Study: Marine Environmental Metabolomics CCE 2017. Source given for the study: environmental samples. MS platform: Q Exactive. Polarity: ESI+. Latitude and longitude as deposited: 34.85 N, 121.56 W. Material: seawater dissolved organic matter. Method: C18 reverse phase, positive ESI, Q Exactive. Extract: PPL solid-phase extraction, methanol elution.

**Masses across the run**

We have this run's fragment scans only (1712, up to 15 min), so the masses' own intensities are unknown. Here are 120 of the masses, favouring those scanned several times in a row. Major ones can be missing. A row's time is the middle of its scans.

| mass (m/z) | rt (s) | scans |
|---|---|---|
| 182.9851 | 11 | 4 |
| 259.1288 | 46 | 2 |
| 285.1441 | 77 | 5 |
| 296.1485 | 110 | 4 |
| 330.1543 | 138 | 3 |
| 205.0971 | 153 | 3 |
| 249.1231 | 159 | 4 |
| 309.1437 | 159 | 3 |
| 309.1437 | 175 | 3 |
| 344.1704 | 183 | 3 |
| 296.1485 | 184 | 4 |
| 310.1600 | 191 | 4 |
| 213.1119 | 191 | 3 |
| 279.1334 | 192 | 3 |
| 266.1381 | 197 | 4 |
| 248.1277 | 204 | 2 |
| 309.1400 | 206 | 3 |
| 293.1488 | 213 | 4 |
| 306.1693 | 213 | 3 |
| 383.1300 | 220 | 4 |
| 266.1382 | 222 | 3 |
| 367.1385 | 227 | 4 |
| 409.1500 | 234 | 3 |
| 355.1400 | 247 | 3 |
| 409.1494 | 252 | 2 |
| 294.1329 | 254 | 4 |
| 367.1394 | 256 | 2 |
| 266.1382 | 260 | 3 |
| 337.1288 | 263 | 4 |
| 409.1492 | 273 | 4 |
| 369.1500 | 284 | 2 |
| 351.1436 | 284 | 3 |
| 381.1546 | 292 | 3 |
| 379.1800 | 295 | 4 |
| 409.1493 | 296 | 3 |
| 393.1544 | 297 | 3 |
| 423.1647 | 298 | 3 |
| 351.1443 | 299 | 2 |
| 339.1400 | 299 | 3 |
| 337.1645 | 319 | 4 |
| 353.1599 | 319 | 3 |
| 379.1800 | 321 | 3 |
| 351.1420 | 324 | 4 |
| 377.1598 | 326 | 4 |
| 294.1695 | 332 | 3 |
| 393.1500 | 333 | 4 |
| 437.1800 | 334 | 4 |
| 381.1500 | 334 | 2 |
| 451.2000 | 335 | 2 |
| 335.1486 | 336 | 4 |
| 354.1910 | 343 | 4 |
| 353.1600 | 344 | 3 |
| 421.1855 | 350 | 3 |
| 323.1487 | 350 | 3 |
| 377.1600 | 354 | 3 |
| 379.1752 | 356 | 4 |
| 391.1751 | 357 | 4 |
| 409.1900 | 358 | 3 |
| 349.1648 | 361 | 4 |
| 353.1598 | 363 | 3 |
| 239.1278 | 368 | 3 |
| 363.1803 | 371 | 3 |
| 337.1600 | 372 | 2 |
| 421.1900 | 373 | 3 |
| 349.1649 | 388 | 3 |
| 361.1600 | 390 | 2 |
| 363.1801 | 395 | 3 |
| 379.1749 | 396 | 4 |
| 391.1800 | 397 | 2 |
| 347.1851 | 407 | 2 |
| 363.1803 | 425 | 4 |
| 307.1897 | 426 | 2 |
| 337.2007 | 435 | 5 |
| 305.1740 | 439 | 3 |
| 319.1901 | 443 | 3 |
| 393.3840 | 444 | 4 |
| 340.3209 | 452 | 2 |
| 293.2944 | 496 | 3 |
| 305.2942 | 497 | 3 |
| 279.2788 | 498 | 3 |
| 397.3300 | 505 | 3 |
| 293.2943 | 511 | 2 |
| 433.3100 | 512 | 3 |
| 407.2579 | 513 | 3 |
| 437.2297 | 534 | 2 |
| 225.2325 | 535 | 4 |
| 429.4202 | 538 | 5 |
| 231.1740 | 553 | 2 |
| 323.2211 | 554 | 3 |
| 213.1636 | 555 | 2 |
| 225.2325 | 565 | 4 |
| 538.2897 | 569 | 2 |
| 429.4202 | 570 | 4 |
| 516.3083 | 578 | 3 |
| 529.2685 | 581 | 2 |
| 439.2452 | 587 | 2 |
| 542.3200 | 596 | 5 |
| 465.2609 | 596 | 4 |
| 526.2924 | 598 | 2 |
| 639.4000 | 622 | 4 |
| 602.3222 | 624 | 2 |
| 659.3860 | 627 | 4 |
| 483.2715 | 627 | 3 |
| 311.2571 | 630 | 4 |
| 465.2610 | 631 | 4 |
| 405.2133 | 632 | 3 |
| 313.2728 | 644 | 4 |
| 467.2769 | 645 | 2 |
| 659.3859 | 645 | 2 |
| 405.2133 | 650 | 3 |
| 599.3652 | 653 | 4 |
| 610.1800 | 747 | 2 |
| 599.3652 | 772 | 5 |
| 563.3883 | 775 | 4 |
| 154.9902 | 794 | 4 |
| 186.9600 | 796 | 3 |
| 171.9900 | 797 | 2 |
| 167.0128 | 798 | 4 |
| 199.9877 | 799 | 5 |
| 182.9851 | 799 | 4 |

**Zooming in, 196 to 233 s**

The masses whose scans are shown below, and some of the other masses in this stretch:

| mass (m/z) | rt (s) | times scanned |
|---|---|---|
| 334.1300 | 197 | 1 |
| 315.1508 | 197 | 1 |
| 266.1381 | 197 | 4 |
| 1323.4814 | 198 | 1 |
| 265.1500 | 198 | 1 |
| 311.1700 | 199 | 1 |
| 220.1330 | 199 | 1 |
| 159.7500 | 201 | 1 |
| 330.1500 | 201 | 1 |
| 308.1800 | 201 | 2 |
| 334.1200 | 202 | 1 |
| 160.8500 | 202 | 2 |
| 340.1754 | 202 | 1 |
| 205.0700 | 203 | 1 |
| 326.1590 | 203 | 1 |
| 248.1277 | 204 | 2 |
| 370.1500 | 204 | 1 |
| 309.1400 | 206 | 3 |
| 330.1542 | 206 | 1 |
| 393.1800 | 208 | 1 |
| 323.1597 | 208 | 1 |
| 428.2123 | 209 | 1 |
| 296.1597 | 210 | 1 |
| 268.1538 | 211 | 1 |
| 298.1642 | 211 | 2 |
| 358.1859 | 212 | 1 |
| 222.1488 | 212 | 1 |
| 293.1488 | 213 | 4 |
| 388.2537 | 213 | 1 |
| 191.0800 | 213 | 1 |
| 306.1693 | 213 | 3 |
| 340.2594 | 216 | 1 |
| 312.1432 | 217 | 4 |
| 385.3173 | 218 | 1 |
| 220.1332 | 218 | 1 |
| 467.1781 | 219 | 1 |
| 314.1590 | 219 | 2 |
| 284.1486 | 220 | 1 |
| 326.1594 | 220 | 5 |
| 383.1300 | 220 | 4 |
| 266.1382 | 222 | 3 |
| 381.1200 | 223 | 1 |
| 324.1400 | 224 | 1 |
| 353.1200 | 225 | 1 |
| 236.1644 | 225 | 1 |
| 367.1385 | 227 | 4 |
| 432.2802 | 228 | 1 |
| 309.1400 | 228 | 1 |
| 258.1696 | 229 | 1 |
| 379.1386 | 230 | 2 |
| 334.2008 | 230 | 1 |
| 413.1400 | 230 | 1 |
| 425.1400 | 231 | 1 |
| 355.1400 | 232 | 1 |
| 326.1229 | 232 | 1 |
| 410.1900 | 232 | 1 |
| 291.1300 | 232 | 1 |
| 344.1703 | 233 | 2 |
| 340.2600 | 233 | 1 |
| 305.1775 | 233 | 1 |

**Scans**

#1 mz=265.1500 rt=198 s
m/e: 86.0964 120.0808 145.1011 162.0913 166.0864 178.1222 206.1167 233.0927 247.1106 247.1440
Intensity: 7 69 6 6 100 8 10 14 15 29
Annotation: Low-mass fragments fit 120.0808 C8H10N+, 86.0964 C5H12N+. Often a marker: 120.0808 (phenylalanine immonium); isomers are possible. Formula: undetermined. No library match.

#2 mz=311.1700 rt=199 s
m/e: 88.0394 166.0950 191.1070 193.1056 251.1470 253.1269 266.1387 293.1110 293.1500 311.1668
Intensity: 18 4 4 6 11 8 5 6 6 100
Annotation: Low-mass fragments fit 88.0394 C3H6NO2+. Formula: undetermined. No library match.

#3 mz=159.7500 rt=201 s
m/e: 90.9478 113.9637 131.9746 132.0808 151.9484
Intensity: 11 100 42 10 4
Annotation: Likely inorganic or metal-containing ion. Estimated probability 0.80.

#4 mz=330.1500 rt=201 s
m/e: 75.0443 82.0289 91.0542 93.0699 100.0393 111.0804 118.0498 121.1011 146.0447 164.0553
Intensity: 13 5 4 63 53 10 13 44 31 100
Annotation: Low-mass fragments fit 146.0447 C5H8NO4+, 121.1011 C9H13+, 118.0498 C4H8NO3+, 111.0804 C7H11O+, 100.0393 C4H6NO2+, 93.0699 C7H9+, 82.0289 C4H4NO+, 75.0443 C3H7O2+. Formula: undetermined. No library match.

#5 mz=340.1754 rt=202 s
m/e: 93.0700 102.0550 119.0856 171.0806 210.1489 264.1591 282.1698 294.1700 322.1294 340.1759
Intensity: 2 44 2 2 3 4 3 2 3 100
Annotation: Tentative composition C17H26NO6+. Another ion of the same compound would help confirm this. Estimated probability 0.59.
Peaks:
  93.0700 = C7H9+
  102.0550 = C4H8NO2+
  119.0856 = C9H11+
  171.0806 = C12H11O+
  210.1489 = C12H20NO2+
  264.1591 = C15H22NO3+ (C2H4O3 lost)
  282.1698 = C15H24NO4+ (C2H2O2 lost)
  294.1700 = C16H24NO4+ (CH2O2 lost)
  340.1759 = C17H26NO6+ (precursor)

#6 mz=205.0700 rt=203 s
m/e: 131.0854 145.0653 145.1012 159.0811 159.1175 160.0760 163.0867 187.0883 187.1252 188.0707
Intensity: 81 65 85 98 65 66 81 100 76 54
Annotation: Low-mass fragments fit 131.0854 C10H11+. Formula: undetermined. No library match.

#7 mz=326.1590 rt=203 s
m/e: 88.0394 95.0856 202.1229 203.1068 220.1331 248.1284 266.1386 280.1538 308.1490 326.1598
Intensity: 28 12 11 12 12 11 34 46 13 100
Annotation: Level 3: related to the [M+H]+ ion of 3-Pyrrolidineacetic acid, 2-carboxy-4-[(1Z,3E,5R)-5-carboxy-1-methyl-1,3-hexadien-1-yl]-, (2S,3S,4S)-, CC(=CC=CC(C)C(=O)O)C1CNC(C(=O)O)C1CC(=O)O, with +CH2 (+14.0157 Da). So [M+H]+ of C16H23NO6. The link is tentative.
Peaks:
  88.0394 = C3H6NO2+
  95.0856 = C7H11+
  202.1229 = C13H16NO+
  203.1068 = C13H15O2+
  220.1331 = C13H18NO2+
  248.1284 = C14H18NO3+ (C2H6O3 lost)
  266.1386 = C14H20NO4+ (C2H4O2 lost)
  280.1538 = C15H22NO4+ (CH2O2 lost)
  308.1490 = C16H22NO5+ (H2O lost)
  326.1598 = C16H24NO6+ (precursor)

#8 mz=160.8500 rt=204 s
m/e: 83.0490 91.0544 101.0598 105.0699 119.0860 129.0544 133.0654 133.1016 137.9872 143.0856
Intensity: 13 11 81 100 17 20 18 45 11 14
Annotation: Formula: undetermined. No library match.

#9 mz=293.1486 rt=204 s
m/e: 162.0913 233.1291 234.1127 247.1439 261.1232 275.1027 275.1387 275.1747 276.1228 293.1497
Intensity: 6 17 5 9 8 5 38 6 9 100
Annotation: Composition C15H21N2O4+; not identified further. Estimated probability 1.00.
Peaks:
  162.0913 = C10H12NO+
  233.1291 = C13H17N2O2+ (C2H4O2 lost)
  234.1127 = C13H16NO3+ (C2H5NO lost)
  247.1439 = C14H19N2O2+ (CH2O2 lost)
  261.1232 = C14H17N2O3+ (CH4O lost)
  275.1387 = C15H19N2O3+ (H2O lost)
  276.1228 = C15H18NO4+ (NH3 lost)
  293.1497 = C15H21N2O4+ (precursor)

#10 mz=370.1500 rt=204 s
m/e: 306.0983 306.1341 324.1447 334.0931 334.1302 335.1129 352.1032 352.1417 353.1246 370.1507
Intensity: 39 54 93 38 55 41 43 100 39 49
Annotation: Neutral losses: H2O + NH3 to 335.1129, 2 H2O to 334.1302, CH2O2 to 324.1447, CH2O2 + H2O to 306.1341. Formula: undetermined. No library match.

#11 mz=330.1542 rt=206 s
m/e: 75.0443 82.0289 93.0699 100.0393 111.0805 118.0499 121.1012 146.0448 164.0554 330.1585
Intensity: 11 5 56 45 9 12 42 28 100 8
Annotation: Level 3: related to the [M+H]+ ion of a known compound, CC(=CCNC(CCC(=O)O)C(=O)O)CCC=C(C)C(=O)O, with +O (+15.9949 Da). Likely C15H23NO7, observed as [M+H]+. Likely change: an extra oxygen (hydroxylated or oxidized form).
Peaks:
  75.0443 = C3H7O2+
  93.0699 = C7H9+
  100.0393 = C4H6NO2+
  111.0805 = C7H11O+
  118.0499 = C4H8NO3+
  121.1012 = C9H13+
  146.0448 = C5H8NO4+
  164.0554 = C5H10NO5+
  330.1585 = C15H24NO7+ (precursor)

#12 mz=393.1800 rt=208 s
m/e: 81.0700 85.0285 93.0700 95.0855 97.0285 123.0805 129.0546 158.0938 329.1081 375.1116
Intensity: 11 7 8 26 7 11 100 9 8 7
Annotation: Low-mass fragments fit 129.0546 C6H9O3+, 123.0805 C8H11O+, 97.0285 C5H5O2+, 95.0855 C7H11+, 93.0700 C7H9+, 85.0285 C4H5O2+, 81.0700 C6H9+. Ranked ion formulas (unconfirmed): C23H25N2O4+, score 0.28. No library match.

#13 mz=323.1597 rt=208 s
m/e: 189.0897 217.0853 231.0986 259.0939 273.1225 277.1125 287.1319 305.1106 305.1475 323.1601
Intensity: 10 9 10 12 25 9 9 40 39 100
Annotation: Tentative composition C16H23N2O5+. Estimated probability 0.81.
Peaks:
  217.0853 = C13H13O3+
  231.0986 = C9H15N2O5+ (C7H8 lost)
  273.1225 = C15H17N2O3+
  323.1601 = C16H23N2O5+ (precursor)

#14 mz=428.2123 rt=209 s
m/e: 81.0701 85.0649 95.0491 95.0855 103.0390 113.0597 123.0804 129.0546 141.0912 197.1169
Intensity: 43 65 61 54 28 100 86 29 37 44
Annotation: Ranked ion formulas (unconfirmed): C17H34NO11+, score 0.83. Top candidate: [M+NH4]+ of C17H30O11. If C17H34NO11+: assigned ions: 197.1169 C11H17O3+, 141.0912 C8H13O2+, 129.0546 C6H9O3+, 123.0804 C8H11O+, 113.0597 C6H9O2+, 103.0390 C4H7O3+, 95.0855 C7H11+, 95.0491 C6H7O+, 85.0649 C5H9O+, 81.0701 C6H9+. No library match.

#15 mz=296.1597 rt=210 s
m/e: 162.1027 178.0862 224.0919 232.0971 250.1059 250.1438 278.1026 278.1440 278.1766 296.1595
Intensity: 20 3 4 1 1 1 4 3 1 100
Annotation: Tentative composition C14H22N3O4+. Another ion of the same compound would help confirm this. Estimated probability 0.50.
Peaks:
  162.1027 = C9H12N3+
  178.0862 = C10H12NO2+
  224.0919 = C11H14NO4+ (C3H8N2 lost)
  232.0971 = C13H14NO3+
  296.1595 = C14H22N3O4+ (precursor)

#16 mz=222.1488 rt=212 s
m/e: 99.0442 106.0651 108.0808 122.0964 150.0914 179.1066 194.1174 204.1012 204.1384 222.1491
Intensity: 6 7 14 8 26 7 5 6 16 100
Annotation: Composition C13H20NO2+; not identified further. Estimated probability 1.00.
Peaks:
  99.0442 = C5H7O2+
  106.0651 = C7H8N+
  108.0808 = C7H10N+
  122.0964 = C8H12N+
  150.0914 = C9H12NO+ (C4H8O lost)
  179.1066 = C11H15O2+ (C2H5N lost)
  194.1174 = C11H16NO2+ (C2H4 lost)
  204.1384 = C13H18NO+ (H2O lost)
  222.1491 = C13H20NO2+ (precursor)

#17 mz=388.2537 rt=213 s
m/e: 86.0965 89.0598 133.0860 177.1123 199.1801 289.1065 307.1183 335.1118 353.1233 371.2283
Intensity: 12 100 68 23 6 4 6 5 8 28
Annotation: [M+NH4]+ of C16H34O9, probably Octaethylene glycol, OCCOCCOCCOCCOCCOCCOCCOCCO. Estimated probability 0.88. Class: Organooxygen compounds.
Structure candidates for C16H34O9 [M+NH4]+, most likely first:
  Octaethylene glycol, OCCOCCOCCOCCOCCOCCOCCOCCO (0.88)
  none of these (0.12)
Peaks:
  89.0598 = C4H9O2+ (*CCOCCO)
  177.1123 = C8H17O4+ (*CCOCCOCCOCCO)
  371.2283 = C16H35O9+ (NH3 lost)

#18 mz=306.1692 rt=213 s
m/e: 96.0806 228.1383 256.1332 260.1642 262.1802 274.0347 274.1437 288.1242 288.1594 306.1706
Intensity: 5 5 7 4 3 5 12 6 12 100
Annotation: C17H24NO4+; most likely C17H23NO4 as [M+H]+. No structure assigned. Estimated probability 0.88.
Structure candidates for C17H23NO4 [M+H]+, most likely first:
  COC1CC=C2CCN3CCCC4(O)COC(=O)C=C4C23C1 (0.21)
  COC1CC=C2CCN3CCCC4(CO)OC(=O)C=C4C23C1 (0.06)
  CCC1=CC2CC3(OC(=O)C=C13)C1CCC(C(OC)OC)N21 (0.04)
  COC(=O)CCC1CC2=CC(=O)OC23CC1N1CCCCC13 (in silico) (0.03)
  none of these (0.66)
Peaks:
  96.0806 = C6H10N+
  228.1383 = C15H18NO+ (C2H6O3 lost)
  256.1332 = C16H18NO2+
  260.1642 = C16H22NO2+ (CH2O2 lost)
  262.1802 = C16H24NO2+ (CO2 lost)
  274.1437 = C16H20NO3+ (CH4O lost)
  288.1594 = C17H22NO3+ (H2O lost)
  306.1706 = C17H24NO4+ (precursor)

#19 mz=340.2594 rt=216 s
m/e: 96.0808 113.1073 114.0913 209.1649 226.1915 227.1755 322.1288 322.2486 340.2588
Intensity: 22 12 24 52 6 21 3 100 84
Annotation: Composition C18H34N3O3+; not identified further. Estimated probability 0.99. Class: Lactams.
Peaks:
  96.0808 = C6H10N+
  113.1073 = C6H13N2+
  114.0913 = C6H12NO+
  209.1649 = C12H21N2O+
  226.1915 = C12H24N3O+
  227.1755 = C12H23N2O2+
  322.2486 = C18H32N3O2+ (H2O lost)
  340.2588 = C18H34N3O3+ (precursor)

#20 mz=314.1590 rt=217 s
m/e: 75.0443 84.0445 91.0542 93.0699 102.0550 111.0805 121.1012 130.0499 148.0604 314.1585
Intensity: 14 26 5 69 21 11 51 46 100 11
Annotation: C15H23NO6, [M+H]+, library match (level 2). SMILES CC(=CCNC(CCC(=O)O)C(=O)O)CCC=C(C)C(=O)O.
Peaks:
  75.0443 = C3H7O2+
  84.0445 = C4H6NO+
  91.0542 = C7H7+
  93.0699 = C7H9+
  102.0550 = C4H8NO2+
  111.0805 = C7H11O+
  121.1012 = C9H13+
  130.0499 = C5H8NO3+
  148.0604 = C5H10NO4+ (*NC(CCC(=O)O)C(=O)O)
  314.1585 = C15H24NO6+ (precursor)

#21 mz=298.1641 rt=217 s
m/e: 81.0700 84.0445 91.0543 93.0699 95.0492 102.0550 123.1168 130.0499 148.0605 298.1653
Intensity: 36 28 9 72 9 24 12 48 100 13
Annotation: Level 3: related to the [M+H]+ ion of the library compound, CC(=CCNC(CCC(=O)O)C(=O)O)CCC=C(C)C(=O)O, with -O (-15.9949 Da). Likely C15H23NO5, observed as [M+H]+. Suggests one oxygen fewer (a deoxy form). The formula is firmer than the structure.
Peaks:
  81.0700 = C6H9+
  84.0445 = C4H6NO+
  91.0543 = C7H7+
  93.0699 = C7H9+
  95.0492 = C6H7O+
  102.0550 = C4H8NO2+
  123.1168 = C9H15+
  130.0499 = C5H8NO3+
  148.0605 = C5H10NO4+
  298.1653 = C15H24NO5+ (precursor)

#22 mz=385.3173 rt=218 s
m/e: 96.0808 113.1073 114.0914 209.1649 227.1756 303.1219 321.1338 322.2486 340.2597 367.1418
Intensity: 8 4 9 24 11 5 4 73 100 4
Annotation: Neutral losses: C2H7N to 340.2597. Low-mass fragments fit 114.0914 C6H12NO+, 96.0808 C6H10N+. Ranked ion formulas (unconfirmed): C20H41N4O3+, score 0.43. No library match.

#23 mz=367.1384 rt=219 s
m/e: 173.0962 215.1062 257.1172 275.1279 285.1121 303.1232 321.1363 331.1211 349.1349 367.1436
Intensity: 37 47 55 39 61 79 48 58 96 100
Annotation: C18H23O8+; most likely C18H22O8 as [M+H]+. No structure assigned. Estimated probability 0.95.
Peaks:
  173.0962 = C12H13O+
  215.1062 = C14H15O2+
  257.1172 = C16H17O3+
  275.1279 = C16H19O4+ (C2H4O4 lost)
  285.1121 = C17H17O4+
  303.1232 = C17H19O5+ (CH2O2 + H2O lost)

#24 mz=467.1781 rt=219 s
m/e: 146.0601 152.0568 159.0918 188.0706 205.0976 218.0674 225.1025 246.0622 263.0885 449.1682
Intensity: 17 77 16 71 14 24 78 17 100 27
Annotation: C21H23N8O5+; most likely C21H22N8O5 as [M+H]+. No structure assigned. Estimated probability 0.83. Class: Carboxylic acids and derivatives.
Peaks:
  146.0601 = C9H8NO+
  152.0568 = C5H6N5O+
  159.0918 = C10H11N2+
  188.0706 = C11H10NO2+
  205.0976 = C11H13N2O2+
  218.0674 = C9H8N5O2+
  225.1025 = C14H13N2O+
  246.0622 = C10H8N5O3+
  263.0885 = C10H11N6O3+
  449.1682 = C21H21N8O4+ (H2O lost)

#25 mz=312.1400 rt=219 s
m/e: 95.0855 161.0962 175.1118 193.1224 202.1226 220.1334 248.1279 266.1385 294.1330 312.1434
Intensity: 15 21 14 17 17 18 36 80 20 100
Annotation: Low-mass fragments fit 95.0855 C7H11+. Formula: undetermined. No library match.

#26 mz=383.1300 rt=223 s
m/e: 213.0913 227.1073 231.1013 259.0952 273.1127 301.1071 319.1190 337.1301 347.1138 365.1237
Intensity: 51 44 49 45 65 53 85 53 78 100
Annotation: Probably not a sample metabolite as such: calcium adduct ion, CaC18H28O4Cl+. Estimated probability 0.62.

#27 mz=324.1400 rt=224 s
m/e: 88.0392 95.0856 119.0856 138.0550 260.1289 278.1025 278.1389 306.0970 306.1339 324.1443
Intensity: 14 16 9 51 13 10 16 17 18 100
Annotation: Low-mass fragments fit 138.0550 C7H8NO2+, 119.0856 C9H11+, 95.0856 C7H11+, 88.0392 C3H6NO2+. Formula: undetermined. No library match.

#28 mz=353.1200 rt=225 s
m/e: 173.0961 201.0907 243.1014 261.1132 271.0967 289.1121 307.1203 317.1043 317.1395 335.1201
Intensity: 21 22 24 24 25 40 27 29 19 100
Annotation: Probably not a sample metabolite as such: calcium adduct ion, CaC15H25N2O3S+. Estimated probability 0.66.

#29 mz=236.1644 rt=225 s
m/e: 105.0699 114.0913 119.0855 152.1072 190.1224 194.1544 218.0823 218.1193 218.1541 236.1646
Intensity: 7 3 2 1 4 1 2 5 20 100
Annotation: Composition C14H22NO2+; not identified further. Estimated probability 1.00.
Peaks:
  105.0699 = C8H9+
  114.0913 = C6H12NO+
  119.0855 = C9H11+
  152.1072 = C9H14NO+ (C5H8O lost)
  190.1224 = C12H16NO+ (C2H6O lost)
  194.1544 = C12H20NO+ (C2H2O lost)
  218.1541 = C14H20NO+ (H2O lost)
  236.1646 = C14H22NO2+ (precursor)

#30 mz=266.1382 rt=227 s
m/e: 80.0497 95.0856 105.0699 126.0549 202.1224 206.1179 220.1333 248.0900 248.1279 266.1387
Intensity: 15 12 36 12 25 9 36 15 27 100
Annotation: Composition C14H20NO4+; not identified further. Estimated probability 0.97.
Peaks:
  80.0497 = C5H6N+
  95.0856 = C7H11+
  105.0699 = C8H9+
  126.0549 = C6H8NO2+
  202.1224 = C13H16NO+ (CH2O2 + H2O lost)
  206.1179 = C12H16NO2+ (C2H4O2 lost)
  220.1333 = C13H18NO2+ (CH2O2 lost)
  248.1279 = C14H18NO3+ (H2O lost)
  266.1387 = C14H20NO4+ (precursor)

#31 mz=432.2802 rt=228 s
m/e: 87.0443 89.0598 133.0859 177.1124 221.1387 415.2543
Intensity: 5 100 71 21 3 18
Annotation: [M+NH4]+ of C18H38O10, probably Nonaethylene glycol, OCCOCCOCCOCCOCCOCCOCCOCCOCCO. Estimated probability 0.88.
Structure candidates for C18H38O10 [M+NH4]+, most likely first:
  Nonaethylene glycol, OCCOCCOCCOCCOCCOCCOCCOCCOCCO (0.88)
  none of these (0.12)
Peaks:
  87.0443 = C4H7O2+
  89.0598 = C4H9O2+ (*CCOCCO)
  177.1124 = C8H17O4+ (*CCOCCOCCOCCO)
  415.2543 = C18H39O10+ (NH3 lost)

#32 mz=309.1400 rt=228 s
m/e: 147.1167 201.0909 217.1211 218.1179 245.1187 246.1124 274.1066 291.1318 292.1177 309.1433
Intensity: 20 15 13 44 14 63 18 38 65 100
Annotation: Formula: undetermined. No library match.

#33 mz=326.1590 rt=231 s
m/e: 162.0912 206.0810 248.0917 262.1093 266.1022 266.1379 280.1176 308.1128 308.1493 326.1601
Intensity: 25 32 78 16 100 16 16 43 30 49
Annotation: C16H24NO6+; most likely C16H23NO6 as [M+H]+. No structure assigned. Estimated probability 0.81.
Peaks:
  162.0912 = C10H12NO+
  206.0810 = C11H12NO3+
  248.0917 = C13H14NO4+
  266.1022 = C13H16NO5+ (C3H8O lost)
  266.1379 = C14H20NO4+ (C2H4O2 lost)
  280.1176 = C14H18NO5+ (C2H6O lost)
  308.1493 = C16H22NO5+ (H2O lost)
  326.1601 = C16H24NO6+ (precursor)

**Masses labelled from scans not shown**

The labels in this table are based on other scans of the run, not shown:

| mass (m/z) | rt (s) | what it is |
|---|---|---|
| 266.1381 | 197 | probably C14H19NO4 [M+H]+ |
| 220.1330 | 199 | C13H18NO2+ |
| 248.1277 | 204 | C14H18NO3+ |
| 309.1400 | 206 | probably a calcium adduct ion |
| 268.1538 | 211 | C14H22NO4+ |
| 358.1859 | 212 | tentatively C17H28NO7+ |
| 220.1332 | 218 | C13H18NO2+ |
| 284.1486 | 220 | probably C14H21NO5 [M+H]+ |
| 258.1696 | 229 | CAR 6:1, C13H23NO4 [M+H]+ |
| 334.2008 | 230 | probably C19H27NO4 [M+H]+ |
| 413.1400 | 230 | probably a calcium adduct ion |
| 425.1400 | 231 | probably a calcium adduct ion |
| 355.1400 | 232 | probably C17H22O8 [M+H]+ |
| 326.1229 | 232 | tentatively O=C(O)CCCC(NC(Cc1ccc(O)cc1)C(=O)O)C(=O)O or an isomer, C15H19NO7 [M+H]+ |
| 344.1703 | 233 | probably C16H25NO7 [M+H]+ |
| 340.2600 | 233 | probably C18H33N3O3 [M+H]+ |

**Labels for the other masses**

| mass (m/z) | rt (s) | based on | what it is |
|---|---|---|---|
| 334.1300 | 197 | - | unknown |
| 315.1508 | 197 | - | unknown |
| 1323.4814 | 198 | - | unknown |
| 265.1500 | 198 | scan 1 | unknown |
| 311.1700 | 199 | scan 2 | unknown |
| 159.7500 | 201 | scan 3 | probably an inorganic or metal-containing ion |
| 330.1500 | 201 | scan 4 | unknown |
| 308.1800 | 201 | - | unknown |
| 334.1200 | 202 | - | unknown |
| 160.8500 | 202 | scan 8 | unknown |
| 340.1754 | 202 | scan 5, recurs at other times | tentatively C17H26NO6+ (perhaps background, or a peak's tail) |
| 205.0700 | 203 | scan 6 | unknown |
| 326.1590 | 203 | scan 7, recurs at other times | probably C16H23NO6 [M+H]+ (perhaps background, or a peak's tail) |
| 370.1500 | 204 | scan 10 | unknown |
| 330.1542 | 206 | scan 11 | probably C15H23NO7 [M+H]+ |
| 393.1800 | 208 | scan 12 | unknown |
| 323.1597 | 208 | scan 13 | tentatively C16H23N2O5+ |
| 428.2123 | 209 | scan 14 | unknown |
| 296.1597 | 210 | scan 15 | tentatively C14H22N3O4+ |
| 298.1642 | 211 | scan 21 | probably C15H23NO5 [M+H]+ |
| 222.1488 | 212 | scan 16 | C13H20NO2+ |
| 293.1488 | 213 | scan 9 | C15H21N2O4+ |
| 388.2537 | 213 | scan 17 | likely Octaethylene glycol, C16H34O9 [M+NH4]+, usually a lab contaminant |
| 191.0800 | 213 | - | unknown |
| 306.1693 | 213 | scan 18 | probably C17H23NO4 [M+H]+ |
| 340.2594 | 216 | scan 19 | C18H34N3O3+ |
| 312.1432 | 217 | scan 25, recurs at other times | unknown (perhaps background, or a peak's tail) |
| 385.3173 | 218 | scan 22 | unknown |
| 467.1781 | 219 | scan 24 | probably C21H22N8O5 [M+H]+ |
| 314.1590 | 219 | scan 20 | putatively CC(=CCNC(CCC(=O)O)C(=O)O)CCC=C(C)C(=O)O, C15H23NO6 [M+H]+ |
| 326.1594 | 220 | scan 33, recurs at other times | probably C16H23NO6 [M+H]+ (perhaps background, or a peak's tail) |
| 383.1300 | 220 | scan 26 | probably a calcium adduct ion |
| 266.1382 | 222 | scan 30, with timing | probably [M+H-H2O]+ of the molecule that gives 284.1486 (C14H21NO5) |
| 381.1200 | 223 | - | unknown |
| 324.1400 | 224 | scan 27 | unknown |
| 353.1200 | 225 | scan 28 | probably a calcium adduct ion |
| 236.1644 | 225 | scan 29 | C14H22NO2+ |
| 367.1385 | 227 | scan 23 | probably C18H22O8 [M+H]+ |
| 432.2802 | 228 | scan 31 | likely Nonaethylene glycol, C18H38O10 [M+NH4]+, usually a lab contaminant |
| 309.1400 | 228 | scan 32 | unknown |
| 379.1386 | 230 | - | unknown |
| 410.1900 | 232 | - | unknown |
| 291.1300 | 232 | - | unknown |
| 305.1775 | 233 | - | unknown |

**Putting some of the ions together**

- At 220 s, 2 masses probably come from one molecule, C14H21NO5: 284.1486 [M+H]+ and 266.1382 [M+H-H2O]+.